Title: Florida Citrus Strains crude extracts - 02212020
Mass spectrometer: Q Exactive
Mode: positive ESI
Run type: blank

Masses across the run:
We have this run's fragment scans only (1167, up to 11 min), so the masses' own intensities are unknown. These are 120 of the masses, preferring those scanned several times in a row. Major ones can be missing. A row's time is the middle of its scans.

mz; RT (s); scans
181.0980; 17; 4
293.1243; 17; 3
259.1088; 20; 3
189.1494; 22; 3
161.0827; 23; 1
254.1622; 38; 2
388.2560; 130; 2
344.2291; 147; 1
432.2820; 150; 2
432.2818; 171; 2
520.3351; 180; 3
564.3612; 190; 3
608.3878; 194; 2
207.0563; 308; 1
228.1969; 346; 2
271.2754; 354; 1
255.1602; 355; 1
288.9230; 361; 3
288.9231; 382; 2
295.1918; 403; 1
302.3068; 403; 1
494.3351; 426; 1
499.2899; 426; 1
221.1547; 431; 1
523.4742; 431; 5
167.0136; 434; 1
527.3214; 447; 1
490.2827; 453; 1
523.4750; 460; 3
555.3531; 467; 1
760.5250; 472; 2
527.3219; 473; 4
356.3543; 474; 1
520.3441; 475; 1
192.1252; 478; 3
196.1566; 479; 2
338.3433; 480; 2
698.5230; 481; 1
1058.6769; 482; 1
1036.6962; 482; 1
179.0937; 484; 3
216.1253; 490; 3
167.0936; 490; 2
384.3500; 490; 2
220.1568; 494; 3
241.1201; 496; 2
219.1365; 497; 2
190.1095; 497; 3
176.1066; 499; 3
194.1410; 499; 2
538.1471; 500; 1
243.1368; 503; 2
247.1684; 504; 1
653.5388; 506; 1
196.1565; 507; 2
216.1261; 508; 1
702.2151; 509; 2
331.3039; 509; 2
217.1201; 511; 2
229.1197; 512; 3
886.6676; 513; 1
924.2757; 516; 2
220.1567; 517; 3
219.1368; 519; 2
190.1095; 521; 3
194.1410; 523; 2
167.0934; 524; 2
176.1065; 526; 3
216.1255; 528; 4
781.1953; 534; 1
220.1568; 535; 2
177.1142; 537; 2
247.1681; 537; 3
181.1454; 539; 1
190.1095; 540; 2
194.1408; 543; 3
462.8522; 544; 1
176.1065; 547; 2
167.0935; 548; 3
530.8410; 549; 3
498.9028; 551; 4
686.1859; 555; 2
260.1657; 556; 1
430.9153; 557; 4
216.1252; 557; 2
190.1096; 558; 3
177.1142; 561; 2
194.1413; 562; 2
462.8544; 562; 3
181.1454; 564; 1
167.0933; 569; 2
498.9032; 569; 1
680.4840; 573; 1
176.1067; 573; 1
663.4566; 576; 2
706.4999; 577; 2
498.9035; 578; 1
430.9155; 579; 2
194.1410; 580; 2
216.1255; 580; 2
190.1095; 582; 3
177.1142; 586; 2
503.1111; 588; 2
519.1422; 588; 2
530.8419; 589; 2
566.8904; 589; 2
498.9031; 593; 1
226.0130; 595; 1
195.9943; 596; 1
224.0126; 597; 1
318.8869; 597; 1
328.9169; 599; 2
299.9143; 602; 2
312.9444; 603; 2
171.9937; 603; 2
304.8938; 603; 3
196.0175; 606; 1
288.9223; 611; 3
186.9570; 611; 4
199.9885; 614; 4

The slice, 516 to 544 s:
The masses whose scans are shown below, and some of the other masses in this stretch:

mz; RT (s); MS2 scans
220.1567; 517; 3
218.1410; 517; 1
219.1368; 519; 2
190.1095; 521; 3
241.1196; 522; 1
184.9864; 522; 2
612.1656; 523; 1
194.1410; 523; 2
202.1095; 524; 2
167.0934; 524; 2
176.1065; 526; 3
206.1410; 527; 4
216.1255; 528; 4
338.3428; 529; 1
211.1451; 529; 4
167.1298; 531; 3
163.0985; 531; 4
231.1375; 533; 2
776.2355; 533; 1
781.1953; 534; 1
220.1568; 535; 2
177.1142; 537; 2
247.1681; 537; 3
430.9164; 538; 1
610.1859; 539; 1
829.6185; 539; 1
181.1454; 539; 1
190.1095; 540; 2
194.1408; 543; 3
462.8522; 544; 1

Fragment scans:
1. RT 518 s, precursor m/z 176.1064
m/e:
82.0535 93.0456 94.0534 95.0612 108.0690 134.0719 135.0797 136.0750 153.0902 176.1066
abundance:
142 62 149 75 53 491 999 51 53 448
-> Small ions: 134.0719 C7H8N3+.

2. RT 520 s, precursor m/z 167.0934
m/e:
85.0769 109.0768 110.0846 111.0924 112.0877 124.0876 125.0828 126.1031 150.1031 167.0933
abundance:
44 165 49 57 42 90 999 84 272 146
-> Likely formula C7H10N4O ([M+H]+, ion C7H11N4O+). Likely class: Organonitrogen compounds.
Assigned peaks: 85.0769 C4H9N2+ loss of C3H2N2O; 109.0768 C6H9N2+ loss of CH2N2O; 111.0924 C6H11N2+ loss of CN2O; 112.0877 C5H10N3+ loss of C2HNO; 124.0876 C6H10N3+ loss of HNCO; 125.0828 C5H9N4+ loss of C2H2O; 167.0933 C7H11N4O+ precursor
Possible structures for C7H10N4O [M+H]+ (probability): CC(=O)Nc1nc(C)nc(C)n1 (in silico), p=0.09; CC(=O)Nc1nnc(C)c(C)n1 (in silico), p=0.05; N-(4-amino-2-methylpyrimidin-5-yl)acetamide, CC(=O)Nc1cnc(C)nc1N, p=0.04; other, p=0.82

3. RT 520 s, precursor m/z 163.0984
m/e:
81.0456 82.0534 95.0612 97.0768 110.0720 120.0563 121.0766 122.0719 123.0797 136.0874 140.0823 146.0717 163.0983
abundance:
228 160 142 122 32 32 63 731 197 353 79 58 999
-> Ion formula C8H11N4+; adduct and structure open.
Assigned peaks: 81.0456 C4H5N2+ loss of C4H6N2; 95.0612 C5H7N2+ loss of C3H4N2; 97.0768 C5H9N2+ loss of C3H2N2; 110.0720 C5H8N3+ loss of C3H3N; 120.0563 C6H6N3+ loss of C2H5N; 121.0766 C7H9N2+ loss of CH2N2; 122.0719 C6H8N3+ loss of C2H3N; 123.0797 C6H9N3+•; 136.0874 C7H10N3+ loss of HCN; 146.0717 C8H8N3+ loss of NH3; 163.0983 C8H11N4+ precursor

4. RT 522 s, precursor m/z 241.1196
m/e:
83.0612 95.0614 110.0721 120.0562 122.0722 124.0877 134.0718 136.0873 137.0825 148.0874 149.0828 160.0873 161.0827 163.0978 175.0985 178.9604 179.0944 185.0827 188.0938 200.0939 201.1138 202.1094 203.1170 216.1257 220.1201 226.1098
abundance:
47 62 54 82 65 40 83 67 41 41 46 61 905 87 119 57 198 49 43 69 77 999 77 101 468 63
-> Small ions: 163.0978 C7H15O4+, 161.0827 C8H9N4+, 160.0873 C9H10N3+, 136.0873 C7H10N3+, 134.0718 C7H8N3+, 122.0722 C6H8N3+, 120.0562 C6H6N3+, 110.0721 C5H8N3+, 95.0614 C5H7N2+.

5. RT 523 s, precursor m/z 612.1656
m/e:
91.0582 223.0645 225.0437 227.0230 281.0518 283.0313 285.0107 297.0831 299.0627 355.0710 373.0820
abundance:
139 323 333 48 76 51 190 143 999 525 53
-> Likely siloxane background ion.

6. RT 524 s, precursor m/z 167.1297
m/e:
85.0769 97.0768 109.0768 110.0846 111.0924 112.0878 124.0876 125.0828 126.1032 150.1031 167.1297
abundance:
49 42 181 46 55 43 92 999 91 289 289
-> Likely formula C8H14N4 ([M+H]+, ion C8H15N4+).
Assigned peaks: 85.0769 C4H9N2+ loss of C4H6N2; 97.0768 C5H9N2+ loss of C3H6N2; 109.0768 C6H9N2+ loss of C2H6N2; 111.0924 C6H11N2+ loss of C2H4N2; 112.0878 C5H10N3+ loss of C3H5N; 124.0876 C6H10N3+ loss of C2H5N; 125.0828 C5H9N4+ loss of C3H6; 126.1032 C6H12N3+ loss of C2H3N; 150.1031 C8H12N3+ loss of NH3; 167.1297 C8H15N4+ precursor

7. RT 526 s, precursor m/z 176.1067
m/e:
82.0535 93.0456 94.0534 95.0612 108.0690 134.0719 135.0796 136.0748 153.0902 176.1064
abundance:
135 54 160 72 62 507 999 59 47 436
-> Small ions: 134.0719 C7H8N3+.

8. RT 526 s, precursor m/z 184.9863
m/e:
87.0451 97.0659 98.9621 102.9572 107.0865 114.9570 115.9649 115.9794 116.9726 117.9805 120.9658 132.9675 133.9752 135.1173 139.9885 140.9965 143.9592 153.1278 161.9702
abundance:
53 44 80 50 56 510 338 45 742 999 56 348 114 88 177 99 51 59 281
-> Likely inorganic or metal-containing ion.

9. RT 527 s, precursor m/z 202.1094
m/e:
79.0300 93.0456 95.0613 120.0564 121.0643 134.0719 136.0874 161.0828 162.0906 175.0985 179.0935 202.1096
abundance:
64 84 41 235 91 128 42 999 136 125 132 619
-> Ion formula C10H12N5+; adduct and structure open.
Assigned peaks: 79.0300 C4H3N2+ loss of C6H9N3; 93.0456 C5H5N2+ loss of C5H7N3; 95.0613 C5H7N2+ loss of C5H5N3; 120.0564 C6H6N3+ loss of C4H6N2; 134.0719 C7H8N3+ loss of C3H4N2; 136.0874 C7H10N3+ loss of C3H2N2; 161.0828 C8H9N4+ loss of C2H3N; 162.0906 C8H10N4+•; 175.0985 C9H11N4+ loss of HCN; 202.1096 C10H12N5+ precursor

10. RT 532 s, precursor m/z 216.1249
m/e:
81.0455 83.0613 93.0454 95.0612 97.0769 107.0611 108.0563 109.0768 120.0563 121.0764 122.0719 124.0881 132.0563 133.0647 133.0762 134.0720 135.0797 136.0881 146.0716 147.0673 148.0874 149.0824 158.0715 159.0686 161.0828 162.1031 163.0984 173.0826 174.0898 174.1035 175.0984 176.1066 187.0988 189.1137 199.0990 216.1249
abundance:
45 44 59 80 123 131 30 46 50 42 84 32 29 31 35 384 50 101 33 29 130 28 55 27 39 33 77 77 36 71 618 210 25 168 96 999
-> Ion formula C11H14N5+; adduct and structure open.
Assigned peaks: 81.0455 C4H5N2+ loss of C7H9N3; 83.0613 C4H7N2+ loss of C7H7N3; 93.0454 C5H5N2+ loss of C6H9N3; 95.0612 C5H7N2+ loss of C6H7N3; 97.0769 C5H9N2+ loss of C6H5N3; 107.0611 C6H7N2+ loss of C5H7N3; 108.0563 C5H6N3+ loss of C6H8N2; 109.0768 C6H9N2+ loss of C5H5N3; 120.0563 C6H6N3+ loss of C5H8N2; 121.0764 C7H9N2+ loss of C4H5N3; 122.0719 C6H8N3+ loss of C5H6N2; 124.0881 C6H10N3+ loss of C5H4N2; 132.0563 C7H6N3+ loss of C4H8N2; 133.0762 C8H9N2+ loss of C3H5N3; 134.0720 C7H8N3+ loss of C4H6N2; 136.0881 C7H10N3+ loss of C4H4N2; 146.0716 C8H8N3+ loss of C3H6N2; 147.0673 C7H7N4+ loss of C4H7N; 148.0874 C8H10N3+ loss of C3H4N2; 149.0824 C7H9N4+ loss of C4H5N; 158.0715 C9H8N3+ loss of C2H6N2; 161.0828 C8H9N4+ loss of C3H5N; 162.1031 C9H12N3+ loss of C2H2N2; 163.0984 C8H11N4+ loss of C3H3N; 173.0826 C9H9N4+ loss of C2H5N; 174.1035 C10H12N3+ loss of CH2N2; 175.0984 C9H11N4+ loss of C2H3N; 176.1066 C9H12N4+•; 187.0988 C10H11N4+ loss of CH3N; 189.1137 C10H13N4+ loss of HCN; 199.0990 C11H11N4+ loss of NH3; 216.1249 C11H14N5+ precursor

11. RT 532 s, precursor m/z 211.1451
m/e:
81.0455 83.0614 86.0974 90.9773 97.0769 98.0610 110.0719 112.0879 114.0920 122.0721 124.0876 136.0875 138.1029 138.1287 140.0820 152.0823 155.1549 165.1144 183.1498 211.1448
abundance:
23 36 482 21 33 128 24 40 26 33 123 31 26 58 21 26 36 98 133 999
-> Ion formula C11H19N2O2+; adduct and structure open. Likely class: Carboxylic acids and derivatives.
Assigned peaks: 81.0455 C4H5N2+ loss of C7H14O2; 83.0614 C4H7N2+ loss of C7H12O2; 86.0974 C5H12N+ loss of C6H7NO2; 97.0769 C5H9N2+ loss of C6H10O2; 98.0610 C5H8NO+ loss of C6H11NO; 114.0920 C6H12NO+ loss of C5H7NO; 138.1287 C9H16N+ loss of C2H3NO2; 155.1549 C9H19N2+ loss of C2O2; 183.1498 C10H19N2O+ loss of CO; 211.1448 C11H19N2O2+ precursor
Possible structures for C11H18N2O2 [M+H]+ (probability): Cyclo(proline-leucine), CC(C)CC1NC(=O)C2CCCN2C1=O, p=0.10; other, p=0.90

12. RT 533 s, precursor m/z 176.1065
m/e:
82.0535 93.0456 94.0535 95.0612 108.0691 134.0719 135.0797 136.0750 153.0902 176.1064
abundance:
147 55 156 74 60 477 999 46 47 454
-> Small ions: 134.0719 C7H8N3+.

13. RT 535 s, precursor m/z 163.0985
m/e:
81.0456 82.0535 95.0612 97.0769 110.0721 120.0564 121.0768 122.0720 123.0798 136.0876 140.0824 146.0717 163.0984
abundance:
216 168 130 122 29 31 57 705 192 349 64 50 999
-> Ion formula C8H11N4+; adduct and structure open.
Assigned peaks: 81.0456 C4H5N2+ loss of C4H6N2; 95.0612 C5H7N2+ loss of C3H4N2; 97.0769 C5H9N2+ loss of C3H2N2; 110.0721 C5H8N3+ loss of C3H3N; 120.0564 C6H6N3+ loss of C2H5N; 121.0768 C7H9N2+ loss of CH2N2; 122.0720 C6H8N3+ loss of C2H3N; 123.0798 C6H9N3+•; 136.0876 C7H10N3+ loss of HCN; 146.0717 C8H8N3+ loss of NH3; 163.0984 C8H11N4+ precursor

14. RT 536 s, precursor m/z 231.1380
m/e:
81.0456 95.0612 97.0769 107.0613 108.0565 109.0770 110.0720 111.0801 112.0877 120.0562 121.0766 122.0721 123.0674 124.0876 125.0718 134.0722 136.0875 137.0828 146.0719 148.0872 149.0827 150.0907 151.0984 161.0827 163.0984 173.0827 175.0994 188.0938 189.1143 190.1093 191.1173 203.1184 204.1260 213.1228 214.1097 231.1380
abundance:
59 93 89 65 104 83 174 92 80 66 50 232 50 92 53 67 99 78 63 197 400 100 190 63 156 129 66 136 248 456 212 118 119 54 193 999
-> Small ions: 134.0722 C7H8N3+, 124.0876 C6H10N3+, 123.0674 C5H7N4+, 122.0721 C6H8N3+, 112.0877 C5H10N3+, 110.0720 C5H8N3+, 109.0770 C6H9N2+, 108.0565 C5H6N3+, 97.0769 C5H9N2+, 95.0612 C5H7N2+, 81.0456 C4H5N2+. Often a marker: 110.0720 (histidine immonium); isomers are possible.

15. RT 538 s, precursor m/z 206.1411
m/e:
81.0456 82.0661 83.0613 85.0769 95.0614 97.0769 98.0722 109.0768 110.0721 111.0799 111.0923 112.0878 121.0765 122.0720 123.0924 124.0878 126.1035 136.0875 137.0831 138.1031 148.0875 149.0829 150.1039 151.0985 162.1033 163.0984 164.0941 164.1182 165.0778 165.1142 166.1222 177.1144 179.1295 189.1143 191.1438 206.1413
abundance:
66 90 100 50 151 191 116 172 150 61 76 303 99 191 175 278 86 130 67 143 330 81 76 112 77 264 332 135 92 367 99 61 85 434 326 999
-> Ion formula C10H16N5+; adduct and structure open.
Assigned peaks: 81.0456 C4H5N2+ loss of C6H11N3; 82.0661 C5H8N+ loss of C5H8N4; 83.0613 C4H7N2+ loss of C6H9N3; 85.0769 C4H9N2+ loss of C6H7N3; 95.0614 C5H7N2+ loss of C5H9N3; 97.0769 C5H9N2+ loss of C5H7N3; 98.0722 C4H8N3+ loss of C6H8N2; 109.0768 C6H9N2+ loss of C4H7N3; 110.0721 C5H8N3+ loss of C5H8N2; 111.0923 C6H11N2+ loss of C4H5N3; 112.0878 C5H10N3+ loss of C5H6N2; 121.0765 C7H9N2+ loss of C3H7N3; 122.0720 C6H8N3+ loss of C4H8N2; 123.0924 C7H11N2+ loss of C3H5N3; 124.0878 C6H10N3+ loss of C4H6N2; 126.1035 C6H12N3+ loss of C4H4N2; 136.0875 C7H10N3+ loss of C3H6N2; 137.0831 C6H9N4+ loss of C4H7N; 138.1031 C7H12N3+ loss of C3H4N2; 148.0875 C8H10N3+ loss of C2H6N2; 149.0829 C7H9N4+ loss of C3H7N; 150.1039 C8H12N3+ loss of C2H4N2; 151.0985 C7H11N4+ loss of C3H5N; 162.1033 C9H12N3+ loss of CH4N2; 163.0984 C8H11N4+ loss of C2H5N; 164.0941 C7H10N5+ loss of C3H6; 164.1182 C9H14N3+ loss of CH2N2; 165.1142 C8H13N4+ loss of C2H3N; 166.1222 C8H14N4+•; 179.1295 C9H15N4+ loss of HCN; 189.1143 C10H13N4+ loss of NH3; 206.1413 C10H16N5+ precursor

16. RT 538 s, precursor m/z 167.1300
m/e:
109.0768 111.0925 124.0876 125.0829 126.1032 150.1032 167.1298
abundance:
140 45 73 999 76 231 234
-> Likely formula C8H14N4 ([M+H]+, ion C8H15N4+).
Assigned peaks: 109.0768 C6H9N2+ loss of C2H6N2; 111.0925 C6H11N2+ loss of C2H4N2; 124.0876 C6H10N3+ loss of C2H5N; 125.0829 C5H9N4+ loss of C3H6; 126.1032 C6H12N3+ loss of C2H3N; 150.1032 C8H12N3+ loss of NH3; 167.1298 C8H15N4+ precursor

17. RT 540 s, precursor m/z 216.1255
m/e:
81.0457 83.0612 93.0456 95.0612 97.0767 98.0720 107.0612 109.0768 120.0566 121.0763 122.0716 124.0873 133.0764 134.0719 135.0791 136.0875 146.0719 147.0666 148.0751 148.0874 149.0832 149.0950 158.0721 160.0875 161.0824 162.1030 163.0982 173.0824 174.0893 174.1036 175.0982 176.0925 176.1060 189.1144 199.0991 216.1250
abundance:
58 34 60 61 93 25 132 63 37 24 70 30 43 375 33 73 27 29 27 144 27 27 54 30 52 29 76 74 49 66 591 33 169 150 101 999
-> Ion formula C11H14N5+; adduct and structure open.
Assigned peaks: 81.0457 C4H5N2+ loss of C7H9N3; 83.0612 C4H7N2+ loss of C7H7N3; 93.0456 C5H5N2+ loss of C6H9N3; 95.0612 C5H7N2+ loss of C6H7N3; 97.0767 C5H9N2+ loss of C6H5N3; 98.0720 C4H8N3+ loss of C7H6N2; 107.0612 C6H7N2+ loss of C5H7N3; 109.0768 C6H9N2+ loss of C5H5N3; 120.0566 C6H6N3+ loss of C5H8N2; 121.0763 C7H9N2+ loss of C4H5N3; 122.0716 C6H8N3+ loss of C5H6N2; 124.0873 C6H10N3+ loss of C5H4N2; 133.0764 C8H9N2+ loss of C3H5N3; 134.0719 C7H8N3+ loss of C4H6N2; 136.0875 C7H10N3+ loss of C4H4N2; 146.0719 C8H8N3+ loss of C3H6N2; 147.0666 C7H7N4+ loss of C4H7N; 148.0874 C8H10N3+ loss of C3H4N2; 149.0832 C7H9N4+ loss of C4H5N; 158.0721 C9H8N3+ loss of C2H6N2; 160.0875 C9H10N3+ loss of C2H4N2; 161.0824 C8H9N4+ loss of C3H5N; 162.1030 C9H12N3+ loss of C2H2N2; 163.0982 C8H11N4+ loss of C3H3N; 173.0824 C9H9N4+ loss of C2H5N; 174.1036 C10H12N3+ loss of CH2N2; 175.0982 C9H11N4+ loss of C2H3N; 176.1060 C9H12N4+•; 189.1144 C10H13N4+ loss of HCN; 199.0991 C11H11N4+ loss of NH3; 216.1250 C11H14N5+ precursor

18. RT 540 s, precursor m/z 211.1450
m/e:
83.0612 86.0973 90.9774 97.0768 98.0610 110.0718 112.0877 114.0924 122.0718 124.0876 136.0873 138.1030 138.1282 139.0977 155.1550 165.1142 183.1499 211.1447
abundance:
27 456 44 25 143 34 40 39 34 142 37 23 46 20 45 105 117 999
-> Ion formula C11H19N2O2+; adduct and structure open. Likely class: Carboxylic acids and derivatives.
Assigned peaks: 83.0612 C4H7N2+ loss of C7H12O2; 86.0973 C5H12N+ loss of C6H7NO2; 97.0768 C5H9N2+ loss of C6H10O2; 98.0610 C5H8NO+ loss of C6H11NO; 114.0924 C6H12NO+ loss of C5H7NO; 138.1282 C9H16N+ loss of C2H3NO2; 155.1550 C9H19N2+ loss of C2O2; 183.1499 C10H19N2O+ loss of CO; 211.1447 C11H19N2O2+ precursor

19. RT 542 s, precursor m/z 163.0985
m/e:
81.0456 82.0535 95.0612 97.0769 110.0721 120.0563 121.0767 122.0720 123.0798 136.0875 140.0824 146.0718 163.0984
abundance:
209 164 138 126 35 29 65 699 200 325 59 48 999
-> Ion formula C8H11N4+; adduct and structure open.
Assigned peaks: 81.0456 C4H5N2+ loss of C4H6N2; 95.0612 C5H7N2+ loss of C3H4N2; 97.0769 C5H9N2+ loss of C3H2N2; 110.0721 C5H8N3+ loss of C3H3N; 120.0563 C6H6N3+ loss of C2H5N; 121.0767 C7H9N2+ loss of CH2N2; 122.0720 C6H8N3+ loss of C2H3N; 123.0798 C6H9N3+•; 136.0875 C7H10N3+ loss of HCN; 146.0718 C8H8N3+ loss of NH3; 163.0984 C8H11N4+ precursor

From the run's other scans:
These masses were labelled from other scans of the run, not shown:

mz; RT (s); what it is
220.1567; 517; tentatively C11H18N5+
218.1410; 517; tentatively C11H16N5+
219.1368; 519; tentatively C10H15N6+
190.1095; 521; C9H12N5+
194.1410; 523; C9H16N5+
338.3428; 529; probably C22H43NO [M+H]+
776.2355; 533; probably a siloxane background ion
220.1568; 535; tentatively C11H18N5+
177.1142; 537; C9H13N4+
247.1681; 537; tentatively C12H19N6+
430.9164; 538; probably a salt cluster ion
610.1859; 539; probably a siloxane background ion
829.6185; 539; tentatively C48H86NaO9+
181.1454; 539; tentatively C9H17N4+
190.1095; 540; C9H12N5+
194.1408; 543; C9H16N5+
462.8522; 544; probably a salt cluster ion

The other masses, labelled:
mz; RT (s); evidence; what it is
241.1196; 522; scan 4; unassigned
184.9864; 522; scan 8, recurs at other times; probably an inorganic or metal-containing ion (perhaps background, or a peak's tail)
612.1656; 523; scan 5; probably a siloxane background ion
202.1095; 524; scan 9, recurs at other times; C10H12N5+ (perhaps background, or a peak's tail)
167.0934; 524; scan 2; probably C7H10N4O [M+H]+
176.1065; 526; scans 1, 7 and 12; unassigned
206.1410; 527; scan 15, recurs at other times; C10H16N5+ (perhaps background, or a peak's tail)
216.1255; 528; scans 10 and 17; C11H14N5+
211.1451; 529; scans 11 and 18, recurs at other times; C11H19N2O2+ (perhaps background, or a peak's tail)
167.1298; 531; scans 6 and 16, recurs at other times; probably C8H14N4 [M+H]+ (perhaps background, or a peak's tail)
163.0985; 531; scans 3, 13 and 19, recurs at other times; C8H11N4+ (perhaps background, or a peak's tail)
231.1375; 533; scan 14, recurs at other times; unassigned (perhaps background, or a peak's tail)
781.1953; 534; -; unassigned